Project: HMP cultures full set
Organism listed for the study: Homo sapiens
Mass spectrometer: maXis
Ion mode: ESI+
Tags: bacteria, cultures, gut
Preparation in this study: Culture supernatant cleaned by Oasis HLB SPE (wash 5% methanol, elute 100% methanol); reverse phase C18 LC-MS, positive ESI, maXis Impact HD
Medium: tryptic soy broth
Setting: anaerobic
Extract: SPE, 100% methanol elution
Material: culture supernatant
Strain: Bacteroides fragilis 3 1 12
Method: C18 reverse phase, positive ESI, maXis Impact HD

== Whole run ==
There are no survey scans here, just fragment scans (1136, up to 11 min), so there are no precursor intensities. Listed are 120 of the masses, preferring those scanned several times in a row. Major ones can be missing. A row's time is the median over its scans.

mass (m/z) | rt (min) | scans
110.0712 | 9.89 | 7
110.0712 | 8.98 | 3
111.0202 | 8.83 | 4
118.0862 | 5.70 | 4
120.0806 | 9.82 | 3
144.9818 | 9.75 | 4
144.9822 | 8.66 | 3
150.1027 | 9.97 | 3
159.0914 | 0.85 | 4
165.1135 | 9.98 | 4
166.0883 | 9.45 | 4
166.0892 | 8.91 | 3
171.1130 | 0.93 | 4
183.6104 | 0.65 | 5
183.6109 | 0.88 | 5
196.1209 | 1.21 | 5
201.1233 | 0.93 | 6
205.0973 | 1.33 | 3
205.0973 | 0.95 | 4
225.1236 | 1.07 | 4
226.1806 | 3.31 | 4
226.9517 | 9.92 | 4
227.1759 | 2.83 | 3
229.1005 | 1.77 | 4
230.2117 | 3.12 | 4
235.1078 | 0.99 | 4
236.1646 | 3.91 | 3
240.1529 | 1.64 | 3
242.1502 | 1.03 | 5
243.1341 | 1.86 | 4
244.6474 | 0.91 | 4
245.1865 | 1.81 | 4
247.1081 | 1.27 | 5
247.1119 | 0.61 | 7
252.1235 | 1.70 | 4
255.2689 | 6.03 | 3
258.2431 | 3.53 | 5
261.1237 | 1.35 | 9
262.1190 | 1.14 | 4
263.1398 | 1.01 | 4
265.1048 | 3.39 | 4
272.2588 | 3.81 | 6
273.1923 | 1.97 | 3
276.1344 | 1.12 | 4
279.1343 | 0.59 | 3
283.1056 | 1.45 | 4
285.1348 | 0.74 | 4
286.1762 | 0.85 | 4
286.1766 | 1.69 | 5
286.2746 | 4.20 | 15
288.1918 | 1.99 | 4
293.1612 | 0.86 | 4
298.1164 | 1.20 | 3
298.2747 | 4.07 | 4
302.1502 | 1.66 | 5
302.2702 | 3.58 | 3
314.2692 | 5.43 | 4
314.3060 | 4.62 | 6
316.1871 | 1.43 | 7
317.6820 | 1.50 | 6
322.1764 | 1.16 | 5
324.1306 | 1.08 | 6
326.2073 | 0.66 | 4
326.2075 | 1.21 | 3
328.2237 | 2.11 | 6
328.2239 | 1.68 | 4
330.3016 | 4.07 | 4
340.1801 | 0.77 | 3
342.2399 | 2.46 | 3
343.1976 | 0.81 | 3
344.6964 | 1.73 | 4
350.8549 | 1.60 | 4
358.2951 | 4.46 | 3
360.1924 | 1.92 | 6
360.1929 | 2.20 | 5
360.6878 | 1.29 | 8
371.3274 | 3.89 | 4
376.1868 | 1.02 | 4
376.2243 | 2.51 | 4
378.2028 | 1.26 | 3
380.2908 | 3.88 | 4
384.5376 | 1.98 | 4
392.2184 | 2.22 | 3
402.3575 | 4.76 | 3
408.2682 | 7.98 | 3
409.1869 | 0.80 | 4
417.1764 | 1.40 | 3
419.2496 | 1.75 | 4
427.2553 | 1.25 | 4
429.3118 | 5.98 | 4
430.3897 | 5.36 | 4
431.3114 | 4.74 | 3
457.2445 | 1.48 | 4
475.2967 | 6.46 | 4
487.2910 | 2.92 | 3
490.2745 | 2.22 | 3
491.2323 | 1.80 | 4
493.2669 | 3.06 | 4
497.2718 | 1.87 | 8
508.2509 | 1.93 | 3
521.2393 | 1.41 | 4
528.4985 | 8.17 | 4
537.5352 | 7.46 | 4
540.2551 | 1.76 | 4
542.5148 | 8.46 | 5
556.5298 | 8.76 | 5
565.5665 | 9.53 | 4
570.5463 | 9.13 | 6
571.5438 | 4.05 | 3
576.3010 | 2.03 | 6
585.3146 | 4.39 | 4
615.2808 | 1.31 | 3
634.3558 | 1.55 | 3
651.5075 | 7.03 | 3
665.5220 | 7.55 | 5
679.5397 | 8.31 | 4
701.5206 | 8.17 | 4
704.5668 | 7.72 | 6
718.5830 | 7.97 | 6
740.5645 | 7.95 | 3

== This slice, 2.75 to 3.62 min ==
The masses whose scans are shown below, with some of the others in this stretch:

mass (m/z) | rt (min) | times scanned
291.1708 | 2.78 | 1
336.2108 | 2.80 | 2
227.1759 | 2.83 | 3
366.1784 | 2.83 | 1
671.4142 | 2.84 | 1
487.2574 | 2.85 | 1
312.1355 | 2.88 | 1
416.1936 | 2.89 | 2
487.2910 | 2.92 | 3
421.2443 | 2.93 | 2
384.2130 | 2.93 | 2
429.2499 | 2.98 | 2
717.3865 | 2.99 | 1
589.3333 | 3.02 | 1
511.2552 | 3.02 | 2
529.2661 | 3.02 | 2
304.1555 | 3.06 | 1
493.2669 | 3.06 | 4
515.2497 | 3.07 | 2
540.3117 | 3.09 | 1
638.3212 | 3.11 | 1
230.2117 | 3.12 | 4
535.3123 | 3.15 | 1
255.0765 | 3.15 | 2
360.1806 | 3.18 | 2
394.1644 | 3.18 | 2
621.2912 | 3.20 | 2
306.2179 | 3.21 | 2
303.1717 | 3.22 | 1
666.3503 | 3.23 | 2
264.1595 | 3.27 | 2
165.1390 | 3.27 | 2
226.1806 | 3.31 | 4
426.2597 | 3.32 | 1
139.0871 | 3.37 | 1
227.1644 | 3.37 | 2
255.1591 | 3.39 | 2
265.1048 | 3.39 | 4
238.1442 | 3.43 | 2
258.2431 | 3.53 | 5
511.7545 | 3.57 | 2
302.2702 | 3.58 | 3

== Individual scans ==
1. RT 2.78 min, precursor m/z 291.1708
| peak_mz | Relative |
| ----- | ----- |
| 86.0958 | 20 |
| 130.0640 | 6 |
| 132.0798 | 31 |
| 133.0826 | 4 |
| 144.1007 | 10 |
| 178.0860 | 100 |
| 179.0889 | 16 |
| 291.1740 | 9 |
Likely formula C16H22N2O3 ([M+H]+, ion C16H23N2O3+). Likely class: Carboxylic acids and derivatives.
Possible structures for C16H22N2O3 [M+H]+ (probability): CCC(C)C(N)C(=O)N1Cc2ccccc2CC1C(=O)O 0.16; CC(C)CC(N)C(=O)N1Cc2ccccc2CC1C(=O)O 0.12; not listed 0.72
Annotated peaks: 178.0860 = C10H12NO2+ loss of C6H11NO; 144.1007 = C7H14NO2+ loss of C9H9NO; 132.0798 = C9H10N+ loss of C7H13NO3; 130.0640 = C9H8N+ loss of C7H15NO3; 86.0958 = C5H12N+

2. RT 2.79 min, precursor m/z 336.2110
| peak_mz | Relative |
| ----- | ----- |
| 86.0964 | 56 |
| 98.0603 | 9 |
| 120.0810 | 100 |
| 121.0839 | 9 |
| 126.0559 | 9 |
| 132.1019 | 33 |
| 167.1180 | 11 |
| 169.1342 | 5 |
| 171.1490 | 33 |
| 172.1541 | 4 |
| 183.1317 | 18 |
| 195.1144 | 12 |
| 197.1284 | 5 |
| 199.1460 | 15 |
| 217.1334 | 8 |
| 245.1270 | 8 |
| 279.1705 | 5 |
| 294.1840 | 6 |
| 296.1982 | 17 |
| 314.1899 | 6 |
Small ions: 120.0810 C8H10N+, 98.0603 C5H8NO+, 86.0964 C5H12N+. Candidate ion formulas, none certain: C19H31NO2P+, score 0.08.

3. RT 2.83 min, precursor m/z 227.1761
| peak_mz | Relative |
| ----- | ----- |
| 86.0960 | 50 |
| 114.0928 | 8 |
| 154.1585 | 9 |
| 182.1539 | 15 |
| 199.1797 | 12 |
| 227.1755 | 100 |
Tentatively Cyclo(L-leucyl-leucyl), CC(C)CC1NC(=O)C(CC(C)C)NC1=O or a related isomer (C12H22N2O2, [M+H]+). Likely class: Carboxylic acids and derivatives.
Annotated peaks: 227.1755 = precursor; 199.1797 = C11H23N2O+ loss of CO; 182.1539 = C11H20NO+ loss of CH3NO; 154.1585 = C10H20N+ loss of C2H3NO2; 86.0960 = C5H12N+ loss of C7H11NO2

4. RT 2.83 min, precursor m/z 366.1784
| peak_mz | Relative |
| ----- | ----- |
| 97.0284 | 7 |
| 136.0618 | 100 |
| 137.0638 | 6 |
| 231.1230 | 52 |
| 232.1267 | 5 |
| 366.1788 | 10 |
Likely formula C16H23N5O5 ([M+H]+, ion C16H24N5O5+). Likely class: Purine nucleosides.
Annotated peaks: 366.1788 = precursor; 136.0618 = C5H6N5+; 97.0284 = C5H5O2+

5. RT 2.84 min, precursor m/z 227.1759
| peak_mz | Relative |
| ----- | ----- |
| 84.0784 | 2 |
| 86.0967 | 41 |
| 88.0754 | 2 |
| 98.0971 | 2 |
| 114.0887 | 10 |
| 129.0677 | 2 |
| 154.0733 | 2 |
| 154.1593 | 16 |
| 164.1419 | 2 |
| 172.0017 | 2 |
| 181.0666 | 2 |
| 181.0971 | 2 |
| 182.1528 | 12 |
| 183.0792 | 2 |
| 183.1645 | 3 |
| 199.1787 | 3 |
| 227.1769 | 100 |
Neutral losses: CH3NO to 182.1528. Candidate ion formulas, none certain: C12H23N2O2+, score 0.51. Assuming C12H23N2O2+: fragment formulas: 199.1787 C11H23N2O+, 182.1528 C11H20NO+, 164.1419 C11H18N+, 154.1593 C10H20N+, 98.0971 C6H12N+, 88.0754 C4H10NO+, 86.0967 C5H12N+.

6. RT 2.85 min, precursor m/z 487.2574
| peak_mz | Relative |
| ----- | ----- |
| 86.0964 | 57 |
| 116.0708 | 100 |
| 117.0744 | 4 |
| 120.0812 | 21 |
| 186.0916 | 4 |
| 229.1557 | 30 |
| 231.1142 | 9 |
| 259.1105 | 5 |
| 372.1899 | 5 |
Likely formula C25H34N4O6 ([M+H]+, ion C25H35N4O6+). Likely class: Polypeptides.
Possible structures for C25H34N4O6 [M+H]+ (probability): CC(C)CC(NC(=O)C(Cc1ccccc1)NC(=O)C1CCC(=O)N1)C(=O)N1CCCC1C(=O)O (in silico) 0.09; CCC(C)C(NC(=O)C(Cc1ccccc1)NC(=O)C1CCC(=O)N1)C(=O)N1CCCC1C(=O)O (in silico) 0.05; not listed 0.86
Annotated peaks: 372.1899 = C20H26N3O4+ loss of C5H9NO2; 259.1105 = C19H15O+; 229.1557 = C11H21N2O3+; 186.0916 = C12H12NO+; 120.0812 = C8H10N+; 116.0708 = C5H10NO2+; 86.0964 = C5H12N+

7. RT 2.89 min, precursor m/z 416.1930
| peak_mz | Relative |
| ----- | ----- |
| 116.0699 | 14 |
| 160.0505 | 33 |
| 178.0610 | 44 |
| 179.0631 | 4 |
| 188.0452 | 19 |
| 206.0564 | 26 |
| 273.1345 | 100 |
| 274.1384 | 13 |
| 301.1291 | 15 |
Likely formula C20H25N5O5 ([M+H]+, ion C20H26N5O5+). Likely class: Carboxylic acids and derivatives.
Annotated peaks: 301.1291 = C15H17N4O3+ loss of C5H9NO2; 273.1345 = C14H17N4O2+ loss of C6H9NO3; 206.0564 = C9H8N3O3+; 188.0452 = C9H6N3O2+; 178.0610 = C8H8N3O2+; 160.0505 = C8H6N3O+; 116.0699 = C5H10NO2+

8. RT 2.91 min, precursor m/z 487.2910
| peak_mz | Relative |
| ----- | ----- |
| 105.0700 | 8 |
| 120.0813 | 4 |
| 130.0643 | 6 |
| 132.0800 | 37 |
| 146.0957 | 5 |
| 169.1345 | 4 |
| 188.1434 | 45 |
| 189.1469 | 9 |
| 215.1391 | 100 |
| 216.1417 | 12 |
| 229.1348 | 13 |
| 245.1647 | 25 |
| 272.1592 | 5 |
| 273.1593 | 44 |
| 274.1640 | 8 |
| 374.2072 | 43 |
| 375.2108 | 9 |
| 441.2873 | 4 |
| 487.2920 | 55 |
Likely formula C26H38N4O5 ([M+H]+, ion C26H39N4O5+).
Annotated peaks: 487.2920 = precursor; 441.2873 = C25H37N4O3+ loss of CH2O2; 374.2072 = C20H28N3O4+ loss of C6H11NO; 273.1593 = C16H21N2O2+; 272.1592 = C12H22N3O4+; 245.1647 = C15H21N2O+; 215.1391 = C10H19N2O3+; 188.1434 = C13H18N+; 146.0957 = C10H12N+; 132.0800 = C9H10N+; 130.0643 = C9H8N+; 120.0813 = C8H10N+; 105.0700 = C8H9+

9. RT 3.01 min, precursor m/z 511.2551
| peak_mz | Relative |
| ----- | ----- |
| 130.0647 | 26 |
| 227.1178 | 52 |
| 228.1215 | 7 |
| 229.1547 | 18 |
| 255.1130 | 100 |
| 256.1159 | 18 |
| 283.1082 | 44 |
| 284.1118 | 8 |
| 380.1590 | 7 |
Likely formula C27H34N4O6 ([M+H]+, ion C27H35N4O6+).
Annotated peaks: 380.1590 = C21H22N3O4+ loss of C6H13NO2; 283.1082 = C16H15N2O3+; 255.1130 = C15H15N2O2+; 229.1547 = C11H21N2O3+; 227.1178 = C14H15N2O+; 130.0647 = C9H8N+

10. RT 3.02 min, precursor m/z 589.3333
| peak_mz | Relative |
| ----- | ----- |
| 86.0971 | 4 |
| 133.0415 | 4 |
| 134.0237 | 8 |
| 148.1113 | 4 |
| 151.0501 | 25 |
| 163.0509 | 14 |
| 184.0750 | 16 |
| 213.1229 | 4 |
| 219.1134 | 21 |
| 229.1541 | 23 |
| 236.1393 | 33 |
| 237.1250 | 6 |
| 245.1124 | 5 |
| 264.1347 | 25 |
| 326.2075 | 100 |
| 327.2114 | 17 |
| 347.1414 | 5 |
Likely formula C29H44N6O7 ([M+H]+, ion C29H45N6O7+).
Annotated peaks: 326.2075 = C16H28N3O4+; 264.1347 = C13H18N3O3+; 236.1393 = C12H18N3O2+; 229.1541 = C11H21N2O3+; 219.1134 = C12H15N2O2+; 213.1229 = C10H17N2O3+; 184.0750 = C12H10NO+; 163.0509 = C8H7N2O2+; 151.0501 = C7H7N2O2+; 148.1113 = C10H14N+; 134.0237 = C7H4NO2+; 86.0971 = C5H12N+

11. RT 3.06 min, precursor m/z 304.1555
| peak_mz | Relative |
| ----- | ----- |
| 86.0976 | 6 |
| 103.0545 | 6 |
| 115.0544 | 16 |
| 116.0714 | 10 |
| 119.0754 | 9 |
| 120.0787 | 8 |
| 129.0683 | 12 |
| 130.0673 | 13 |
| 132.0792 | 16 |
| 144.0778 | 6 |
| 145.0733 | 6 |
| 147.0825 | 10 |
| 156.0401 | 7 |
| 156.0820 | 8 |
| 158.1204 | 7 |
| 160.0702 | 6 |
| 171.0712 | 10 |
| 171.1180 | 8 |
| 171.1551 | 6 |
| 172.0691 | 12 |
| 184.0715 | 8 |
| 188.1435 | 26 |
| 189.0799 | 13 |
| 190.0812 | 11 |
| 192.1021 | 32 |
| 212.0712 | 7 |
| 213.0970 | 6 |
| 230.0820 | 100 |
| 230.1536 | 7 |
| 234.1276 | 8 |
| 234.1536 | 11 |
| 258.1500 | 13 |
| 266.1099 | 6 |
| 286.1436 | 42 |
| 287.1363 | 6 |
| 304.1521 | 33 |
Ion formula probably C17H22NO4+.
Annotated peaks: 304.1521 = precursor; 286.1436 = C17H20NO3+ loss of H2O; 258.1500 = C16H20NO2+ loss of CH2O2; 230.1536 = C15H20NO+ loss of C2H2O3; 230.0820 = C13H12NO3+ loss of C4H10O; 192.1021 = C11H14NO2+ loss of C6H8O2; 188.1435 = C13H18N+ loss of C4H4O4; 132.0792 = C9H10N+ loss of C8H12O4; 129.0683 = C10H9+ loss of C7H13NO4; 116.0714 = C5H10NO2+ loss of C12H12O2; 115.0544 = C9H7+ loss of C8H15NO4; 103.0545 = C8H7+

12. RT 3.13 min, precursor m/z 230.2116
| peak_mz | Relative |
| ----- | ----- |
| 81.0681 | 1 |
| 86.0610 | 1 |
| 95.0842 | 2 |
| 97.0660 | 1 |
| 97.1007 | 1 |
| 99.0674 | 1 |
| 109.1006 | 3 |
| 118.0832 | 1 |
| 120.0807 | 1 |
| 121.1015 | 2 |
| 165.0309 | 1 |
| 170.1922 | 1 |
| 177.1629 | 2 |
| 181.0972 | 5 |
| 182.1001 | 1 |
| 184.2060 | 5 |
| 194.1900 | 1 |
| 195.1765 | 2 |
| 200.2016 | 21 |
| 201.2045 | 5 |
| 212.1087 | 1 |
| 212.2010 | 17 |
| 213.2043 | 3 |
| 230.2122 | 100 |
Likely formula C13H27NO2 ([M+H]+, ion C13H28NO2+).
Possible structures for C13H27NO2 [M+H]+ (probability): CCCCCCCCCCC(=O)C(N)CO (in silico) 0.14; not listed 0.86
Annotated peaks: 230.2122 = precursor; 212.2010 = C13H26NO+ loss of H2O; 200.2016 = C12H26NO+ loss of CH2O; 194.1900 = C13H24N+ loss of 2 H2O; 184.2060 = C12H26N+ loss of CH2O2; 177.1629 = C13H21+ loss of 2 H2O + NH3; 121.1015 = C9H13+; 109.1006 = C8H13+; 97.1007 = C7H13+ loss of C6H15NO2; 95.0842 = C7H11+; 86.0610 = C4H8NO+ loss of C9H20O

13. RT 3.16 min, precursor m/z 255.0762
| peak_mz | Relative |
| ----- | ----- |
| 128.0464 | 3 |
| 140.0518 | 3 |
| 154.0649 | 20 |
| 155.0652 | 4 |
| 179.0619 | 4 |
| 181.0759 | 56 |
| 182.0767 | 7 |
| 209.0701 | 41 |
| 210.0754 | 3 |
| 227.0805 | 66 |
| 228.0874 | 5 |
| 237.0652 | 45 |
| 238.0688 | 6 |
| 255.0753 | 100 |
Likely formula C14H10N2O3 ([M+H]+, ion C14H11N2O3+).
Possible structures for C14H10N2O3 [M+H]+ (probability): 9H-Pyrido(3,4-b)indole-3-carboxylic acid, 1-acetyl-, CC(=O)c1nc(C(=O)O)cc2c1[nH]c1ccccc12 0.15; O=C(O)c1cc2c([nH]c3ccccc32)c(C=CO)n1 (in silico) 0.10; not listed 0.75
Annotated peaks: 255.0753 = precursor; 237.0652 = C14H9N2O2+ loss of H2O; 227.0805 = C13H11N2O2+ loss of CO; 209.0701 = C13H9N2O+ loss of CH2O2; 181.0759 = C12H9N2+ loss of C2H2O3; 154.0649 = C11H8N+ loss of C3H3NO3

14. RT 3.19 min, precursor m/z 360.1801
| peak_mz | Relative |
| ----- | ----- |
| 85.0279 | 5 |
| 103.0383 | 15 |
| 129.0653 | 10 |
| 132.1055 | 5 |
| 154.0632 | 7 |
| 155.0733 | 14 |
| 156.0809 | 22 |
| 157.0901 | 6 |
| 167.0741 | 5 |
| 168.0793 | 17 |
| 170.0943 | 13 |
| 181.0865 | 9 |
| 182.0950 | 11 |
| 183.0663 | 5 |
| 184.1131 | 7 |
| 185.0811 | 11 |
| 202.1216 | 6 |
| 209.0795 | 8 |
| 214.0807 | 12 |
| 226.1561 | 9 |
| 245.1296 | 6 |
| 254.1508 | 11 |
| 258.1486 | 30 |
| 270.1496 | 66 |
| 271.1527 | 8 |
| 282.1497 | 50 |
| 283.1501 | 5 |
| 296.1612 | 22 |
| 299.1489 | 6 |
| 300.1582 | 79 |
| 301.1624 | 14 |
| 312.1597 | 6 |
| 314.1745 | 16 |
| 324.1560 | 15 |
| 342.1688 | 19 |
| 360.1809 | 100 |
Likely formula C20H25NO5 ([M+H]+, ion C20H26NO5+).
Annotated peaks: 360.1809 = precursor; 342.1688 = C20H24NO4+ loss of H2O; 324.1560 = C20H22NO3+ loss of 2 H2O; 314.1745 = C19H24NO3+ loss of CH2O2; 312.1597 = C19H22NO3+ loss of CH4O2; 300.1582 = C18H22NO3+ loss of C2H4O2; 296.1612 = C16H24O5+•; 282.1497 = C18H20NO2+ loss of C2H6O3; 270.1496 = C17H20NO2+ loss of C3H6O3; 258.1486 = C16H20NO2+ loss of C4H6O3; 254.1508 = C14H22O4+•; 209.0795 = C11H13O4+ loss of C9H13NO; 202.1216 = C13H16NO+ loss of C7H10O4; 185.0811 = C9H13O4+ loss of C11H13NO; 182.0950 = C13H12N+ loss of C7H14O5; 181.0865 = C10H13O3+ loss of C10H13NO2; 168.0793 = C12H10N+ loss of C8H16O5; 156.0809 = C11H10N+; 155.0733 = C11H9N+•; 103.0383 = C4H7O3+; 85.0279 = C4H5O2+

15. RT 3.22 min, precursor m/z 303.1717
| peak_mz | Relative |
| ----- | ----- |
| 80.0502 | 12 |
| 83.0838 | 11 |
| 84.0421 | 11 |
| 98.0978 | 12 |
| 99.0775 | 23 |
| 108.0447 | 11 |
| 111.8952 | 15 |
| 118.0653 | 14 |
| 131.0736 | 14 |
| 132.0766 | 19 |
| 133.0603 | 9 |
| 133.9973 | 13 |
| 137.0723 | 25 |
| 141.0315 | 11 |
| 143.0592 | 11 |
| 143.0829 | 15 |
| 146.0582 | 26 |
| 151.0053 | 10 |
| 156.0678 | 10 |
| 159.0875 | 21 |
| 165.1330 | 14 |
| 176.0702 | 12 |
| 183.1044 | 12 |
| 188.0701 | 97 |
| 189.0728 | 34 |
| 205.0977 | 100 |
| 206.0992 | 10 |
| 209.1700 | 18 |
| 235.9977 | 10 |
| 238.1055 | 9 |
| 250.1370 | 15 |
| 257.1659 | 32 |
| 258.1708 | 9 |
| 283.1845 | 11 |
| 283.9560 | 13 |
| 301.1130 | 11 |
Likely formula C17H22N2O3 ([M+H]+, ion C17H23N2O3+). Likely class: Carboxylic acids and derivatives.
Possible structures for C17H22N2O3 [M+H]+ (probability): 2-(hexanoylamino)-3-(1H-indol-3-yl)propanoic acid, CCCCCC(=O)NC(Cc1c[nH]c2ccccc12)C(=O)O (in silico) 0.11; 3-(1H-indol-3-yl)-2-(4-methylpentanoylamino)propanoic acid, CC(C)CCC(=O)NC(Cc1c[nH]c2ccccc12)C(=O)O (in silico) 0.06; 3-(1H-indol-3-yl)-2-(3-methylpentanoylamino)propanoic acid, CCC(C)CC(=O)NC(Cc1c[nH]c2ccccc12)C(=O)O 0.03; not listed 0.80
Annotated peaks: 257.1659 = C16H21N2O+ loss of CH2O2; 205.0977 = C11H13N2O2+ loss of C6H10O; 188.0701 = C11H10NO2+ loss of C6H13NO; 183.1044 = C13H13N+•; 176.0702 = C10H10NO2+ loss of C7H13NO; 156.0678 = C10H8N2+•; 143.0592 = C9H7N2+ loss of C8H16O3; 133.0603 = C4H9N2O3+ loss of C13H14; 131.0736 = C9H9N+•; 118.0653 = C8H8N+ loss of C9H15NO3; 108.0447 = C6H6NO+ loss of C11H17NO2; 80.0502 = C5H6N+

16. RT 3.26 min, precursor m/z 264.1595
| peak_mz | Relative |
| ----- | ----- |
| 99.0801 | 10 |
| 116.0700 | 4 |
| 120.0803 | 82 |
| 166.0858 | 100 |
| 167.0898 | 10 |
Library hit: Phe-C6:0; C15H21NO3; [M+H]+; N(C(=O)CCCCC)C(Cc1ccccc1)C(=O)O.
Annotated peaks: 166.0858 = C9H12NO2+ (piece *NC(Cc1ccccc1)C(=O)O); 120.0803 = C8H10N+ phenylalanine immonium; 99.0801 = C6H11O+ (piece *C(=O)CCCCC)

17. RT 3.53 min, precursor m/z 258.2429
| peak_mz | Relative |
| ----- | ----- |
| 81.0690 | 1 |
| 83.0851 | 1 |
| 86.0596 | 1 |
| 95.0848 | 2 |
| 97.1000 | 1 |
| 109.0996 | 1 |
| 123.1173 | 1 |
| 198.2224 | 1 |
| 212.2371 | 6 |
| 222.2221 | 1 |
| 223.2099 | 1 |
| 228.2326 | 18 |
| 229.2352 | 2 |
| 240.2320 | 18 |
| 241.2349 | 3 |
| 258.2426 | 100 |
Likely formula C15H31NO2 ([M+H]+, ion C15H32NO2+).
Annotated peaks: 258.2426 = precursor; 240.2320 = C15H30NO+ loss of H2O; 228.2326 = C14H30NO+ loss of CH2O; 222.2221 = C15H28N+ loss of 2 H2O; 212.2371 = C14H30N+ loss of CH2O2; 198.2224 = C13H28N+ loss of C2H4O2; 123.1173 = C9H15+; 109.0996 = C8H13+; 97.1000 = C7H13+ loss of C8H19NO2; 95.0848 = C7H11+; 86.0596 = C4H8NO+ loss of C11H24O; 83.0851 = C6H11+ loss of C9H21NO2; 81.0690 = C6H9+

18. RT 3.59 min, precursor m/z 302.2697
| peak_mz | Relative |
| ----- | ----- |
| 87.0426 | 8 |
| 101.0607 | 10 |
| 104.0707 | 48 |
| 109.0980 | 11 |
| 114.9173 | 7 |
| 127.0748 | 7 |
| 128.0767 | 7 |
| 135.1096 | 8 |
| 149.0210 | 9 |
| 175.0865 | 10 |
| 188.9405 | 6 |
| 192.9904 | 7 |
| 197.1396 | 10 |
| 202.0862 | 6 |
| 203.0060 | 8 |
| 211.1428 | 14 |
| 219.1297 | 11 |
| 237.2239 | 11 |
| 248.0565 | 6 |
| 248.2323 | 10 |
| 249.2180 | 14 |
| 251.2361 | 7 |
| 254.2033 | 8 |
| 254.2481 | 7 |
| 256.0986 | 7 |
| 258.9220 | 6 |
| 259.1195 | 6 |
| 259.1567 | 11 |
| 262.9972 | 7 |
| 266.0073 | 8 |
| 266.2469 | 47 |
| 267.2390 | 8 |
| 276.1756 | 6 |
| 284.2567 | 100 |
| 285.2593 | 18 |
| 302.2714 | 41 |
Composition C17H36NO3+; not identified further.
Annotated peaks: 302.2714 = precursor; 284.2567 = C17H34NO2+ loss of H2O; 266.2469 = C17H32NO+ loss of 2 H2O; 254.2481 = C16H32NO+ loss of CH4O2; 127.0748 = C7H11O2+; 104.0707 = C4H10NO2+ loss of C13H26O; 87.0426 = C4H7O2+

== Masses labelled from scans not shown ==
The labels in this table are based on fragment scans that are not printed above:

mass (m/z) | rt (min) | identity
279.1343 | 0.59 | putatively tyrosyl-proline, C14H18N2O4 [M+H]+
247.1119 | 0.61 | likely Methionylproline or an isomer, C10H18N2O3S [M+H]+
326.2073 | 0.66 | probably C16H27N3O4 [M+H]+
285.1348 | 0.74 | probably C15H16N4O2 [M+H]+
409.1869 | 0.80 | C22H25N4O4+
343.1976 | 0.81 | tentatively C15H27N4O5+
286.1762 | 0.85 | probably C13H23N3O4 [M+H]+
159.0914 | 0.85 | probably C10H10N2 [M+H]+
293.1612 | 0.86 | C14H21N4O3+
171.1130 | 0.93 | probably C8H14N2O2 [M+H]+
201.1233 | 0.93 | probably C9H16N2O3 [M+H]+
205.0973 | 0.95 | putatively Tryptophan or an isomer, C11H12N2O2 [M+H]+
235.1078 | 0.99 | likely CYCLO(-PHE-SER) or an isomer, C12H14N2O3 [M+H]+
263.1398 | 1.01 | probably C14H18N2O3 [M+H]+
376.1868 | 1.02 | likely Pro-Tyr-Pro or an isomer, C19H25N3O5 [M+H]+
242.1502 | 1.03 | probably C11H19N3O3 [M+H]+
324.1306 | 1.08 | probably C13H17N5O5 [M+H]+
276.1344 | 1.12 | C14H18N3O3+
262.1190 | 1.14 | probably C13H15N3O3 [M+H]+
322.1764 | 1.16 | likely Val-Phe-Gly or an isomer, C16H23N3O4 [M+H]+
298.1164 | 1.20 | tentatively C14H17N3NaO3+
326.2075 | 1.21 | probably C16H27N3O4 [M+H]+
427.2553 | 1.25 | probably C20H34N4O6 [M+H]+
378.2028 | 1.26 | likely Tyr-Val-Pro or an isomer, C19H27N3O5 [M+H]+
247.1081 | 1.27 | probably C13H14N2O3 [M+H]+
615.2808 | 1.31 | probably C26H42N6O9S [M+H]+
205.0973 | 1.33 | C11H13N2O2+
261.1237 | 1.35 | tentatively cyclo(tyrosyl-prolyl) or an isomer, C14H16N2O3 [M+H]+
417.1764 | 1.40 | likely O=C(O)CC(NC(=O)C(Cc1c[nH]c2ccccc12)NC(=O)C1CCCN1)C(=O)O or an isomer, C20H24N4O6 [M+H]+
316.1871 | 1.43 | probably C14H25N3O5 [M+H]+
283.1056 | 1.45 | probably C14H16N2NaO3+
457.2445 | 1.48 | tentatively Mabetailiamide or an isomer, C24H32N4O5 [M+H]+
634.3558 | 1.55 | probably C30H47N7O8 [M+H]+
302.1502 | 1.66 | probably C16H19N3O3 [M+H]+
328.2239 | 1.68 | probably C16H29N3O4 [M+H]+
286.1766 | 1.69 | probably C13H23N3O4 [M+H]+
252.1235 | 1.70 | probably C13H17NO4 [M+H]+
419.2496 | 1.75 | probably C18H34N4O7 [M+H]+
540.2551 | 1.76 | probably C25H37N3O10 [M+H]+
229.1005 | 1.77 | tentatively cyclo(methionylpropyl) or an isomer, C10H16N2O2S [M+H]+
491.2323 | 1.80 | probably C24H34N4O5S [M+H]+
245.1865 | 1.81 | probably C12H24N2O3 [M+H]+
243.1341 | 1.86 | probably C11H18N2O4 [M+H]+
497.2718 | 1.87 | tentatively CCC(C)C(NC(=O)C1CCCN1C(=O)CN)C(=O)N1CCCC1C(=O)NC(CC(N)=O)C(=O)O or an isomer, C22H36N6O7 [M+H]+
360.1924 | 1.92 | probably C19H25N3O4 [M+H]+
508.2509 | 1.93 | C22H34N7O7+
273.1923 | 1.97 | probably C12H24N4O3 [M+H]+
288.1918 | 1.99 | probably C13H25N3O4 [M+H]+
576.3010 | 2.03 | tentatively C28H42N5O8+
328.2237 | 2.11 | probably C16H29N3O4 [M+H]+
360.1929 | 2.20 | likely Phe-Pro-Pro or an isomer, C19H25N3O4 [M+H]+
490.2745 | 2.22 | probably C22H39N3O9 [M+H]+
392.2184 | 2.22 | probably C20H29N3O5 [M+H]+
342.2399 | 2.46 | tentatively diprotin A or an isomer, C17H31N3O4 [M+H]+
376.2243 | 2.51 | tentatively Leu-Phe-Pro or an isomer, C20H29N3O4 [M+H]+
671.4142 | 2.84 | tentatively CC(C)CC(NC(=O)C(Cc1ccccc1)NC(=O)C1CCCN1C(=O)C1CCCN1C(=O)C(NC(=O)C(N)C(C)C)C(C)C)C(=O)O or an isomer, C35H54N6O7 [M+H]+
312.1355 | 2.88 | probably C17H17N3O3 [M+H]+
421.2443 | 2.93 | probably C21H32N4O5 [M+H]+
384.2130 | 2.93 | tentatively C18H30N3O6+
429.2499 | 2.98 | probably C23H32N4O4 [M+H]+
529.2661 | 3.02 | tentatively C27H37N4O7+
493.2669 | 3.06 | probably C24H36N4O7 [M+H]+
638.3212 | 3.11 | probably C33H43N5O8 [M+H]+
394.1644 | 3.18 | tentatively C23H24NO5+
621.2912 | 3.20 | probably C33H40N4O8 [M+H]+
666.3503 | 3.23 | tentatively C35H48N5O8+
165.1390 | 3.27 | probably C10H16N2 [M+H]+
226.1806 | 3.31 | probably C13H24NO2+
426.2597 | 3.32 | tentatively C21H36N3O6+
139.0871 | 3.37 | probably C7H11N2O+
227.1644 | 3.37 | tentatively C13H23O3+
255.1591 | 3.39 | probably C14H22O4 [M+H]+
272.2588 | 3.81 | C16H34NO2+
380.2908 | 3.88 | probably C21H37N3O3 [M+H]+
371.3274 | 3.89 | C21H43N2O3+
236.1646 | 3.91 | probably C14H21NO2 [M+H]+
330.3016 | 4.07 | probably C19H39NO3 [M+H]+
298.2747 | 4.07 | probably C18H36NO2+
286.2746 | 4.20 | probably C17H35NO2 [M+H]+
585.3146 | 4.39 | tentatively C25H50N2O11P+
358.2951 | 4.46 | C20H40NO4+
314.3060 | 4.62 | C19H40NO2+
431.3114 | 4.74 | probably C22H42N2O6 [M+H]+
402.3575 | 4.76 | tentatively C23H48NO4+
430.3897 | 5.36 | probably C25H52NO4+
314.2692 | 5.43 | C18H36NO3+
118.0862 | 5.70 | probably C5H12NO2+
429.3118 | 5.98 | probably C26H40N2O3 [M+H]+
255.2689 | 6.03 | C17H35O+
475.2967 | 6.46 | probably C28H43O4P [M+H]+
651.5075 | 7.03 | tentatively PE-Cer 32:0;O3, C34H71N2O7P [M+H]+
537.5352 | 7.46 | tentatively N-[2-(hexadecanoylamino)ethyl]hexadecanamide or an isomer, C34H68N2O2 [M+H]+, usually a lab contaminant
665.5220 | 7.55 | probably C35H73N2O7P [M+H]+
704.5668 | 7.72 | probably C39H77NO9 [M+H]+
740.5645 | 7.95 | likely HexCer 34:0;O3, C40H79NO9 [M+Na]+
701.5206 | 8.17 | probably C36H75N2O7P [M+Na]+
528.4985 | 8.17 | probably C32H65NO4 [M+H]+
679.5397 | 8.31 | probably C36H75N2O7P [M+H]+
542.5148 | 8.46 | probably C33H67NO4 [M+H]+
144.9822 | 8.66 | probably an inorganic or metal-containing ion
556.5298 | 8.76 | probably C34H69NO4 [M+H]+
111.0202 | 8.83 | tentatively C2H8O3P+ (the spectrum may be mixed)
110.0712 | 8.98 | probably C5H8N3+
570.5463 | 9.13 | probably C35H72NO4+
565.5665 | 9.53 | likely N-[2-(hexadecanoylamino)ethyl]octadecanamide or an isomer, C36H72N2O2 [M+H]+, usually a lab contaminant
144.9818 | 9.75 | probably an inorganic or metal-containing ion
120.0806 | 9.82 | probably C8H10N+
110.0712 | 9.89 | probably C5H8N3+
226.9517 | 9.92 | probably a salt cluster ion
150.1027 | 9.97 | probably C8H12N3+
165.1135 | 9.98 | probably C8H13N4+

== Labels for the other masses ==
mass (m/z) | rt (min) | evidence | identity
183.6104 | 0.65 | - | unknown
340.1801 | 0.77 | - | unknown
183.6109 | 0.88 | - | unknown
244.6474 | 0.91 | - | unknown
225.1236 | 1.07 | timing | probably [M+H-NH3]+ of the molecule that gives 242.1502 (C11H19N3O3)
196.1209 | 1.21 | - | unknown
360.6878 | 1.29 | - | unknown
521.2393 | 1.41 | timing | probably [2M+H]+ of the molecule that gives 261.1237 (tentatively cyclo(tyrosyl-prolyl) or an isomer)
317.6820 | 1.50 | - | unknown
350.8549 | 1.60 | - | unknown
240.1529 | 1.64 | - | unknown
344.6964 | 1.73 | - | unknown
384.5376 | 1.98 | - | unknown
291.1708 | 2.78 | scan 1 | probably C16H22N2O3 [M+H]+
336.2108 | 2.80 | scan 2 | unknown
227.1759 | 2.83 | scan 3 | tentatively Cyclo(L-leucyl-leucyl) or an isomer, C12H22N2O2 [M+H]+
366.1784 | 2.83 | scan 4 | probably C16H23N5O5 [M+H]+
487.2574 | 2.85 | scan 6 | probably C25H34N4O6 [M+H]+
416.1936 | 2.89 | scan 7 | probably C20H25N5O5 [M+H]+
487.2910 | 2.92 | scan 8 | probably C26H38N4O5 [M+H]+
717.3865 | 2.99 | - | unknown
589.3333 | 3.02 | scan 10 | probably C29H44N6O7 [M+H]+
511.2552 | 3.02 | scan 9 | probably C27H34N4O6 [M+H]+
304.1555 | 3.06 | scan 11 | tentatively C17H22NO4+
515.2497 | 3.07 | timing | probably [M+Na]+ of the molecule that gives 493.2669 (C24H36N4O7)
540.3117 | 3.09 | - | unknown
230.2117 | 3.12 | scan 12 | probably C13H27NO2 [M+H]+
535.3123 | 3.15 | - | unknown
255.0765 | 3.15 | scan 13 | probably C14H10N2O3 [M+H]+
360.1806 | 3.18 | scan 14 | probably C20H25NO5 [M+H]+
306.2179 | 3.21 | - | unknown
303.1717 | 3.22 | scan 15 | probably C17H22N2O3 [M+H]+
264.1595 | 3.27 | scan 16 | putatively Phe-C6:0, C15H21NO3 [M+H]+
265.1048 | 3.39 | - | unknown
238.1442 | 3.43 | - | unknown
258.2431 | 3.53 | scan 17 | probably C15H31NO2 [M+H]+
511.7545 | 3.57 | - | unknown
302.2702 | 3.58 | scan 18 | C17H36NO3+
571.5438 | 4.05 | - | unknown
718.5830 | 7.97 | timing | probably [M+H]+ of the molecule that gives 740.5645 (likely HexCer 34:0;O3)
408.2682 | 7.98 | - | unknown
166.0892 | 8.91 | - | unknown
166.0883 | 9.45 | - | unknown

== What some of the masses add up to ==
- At 1.03 min, 2 masses probably come from one molecule, C11H19N3O3: 242.1502 [M+H]+ and 225.1236 [M+H-NH3]+.
- At 1.35 min, 2 masses probably come from one molecule, tentatively cyclo(tyrosyl-prolyl) or an isomer (C14H16N2O3): 261.1237 [M+H]+ and 521.2393 [2M+H]+.
- At 3.06 min, 2 masses probably come from one molecule, C24H36N4O7: 493.2669 [M+H]+ and 515.2497 [M+Na]+.
- At 7.95 min, 2 masses probably come from one molecule, likely HexCer 34:0;O3 (C40H79NO9): 740.5645 [M+Na]+ and 718.5830 [M+H]+.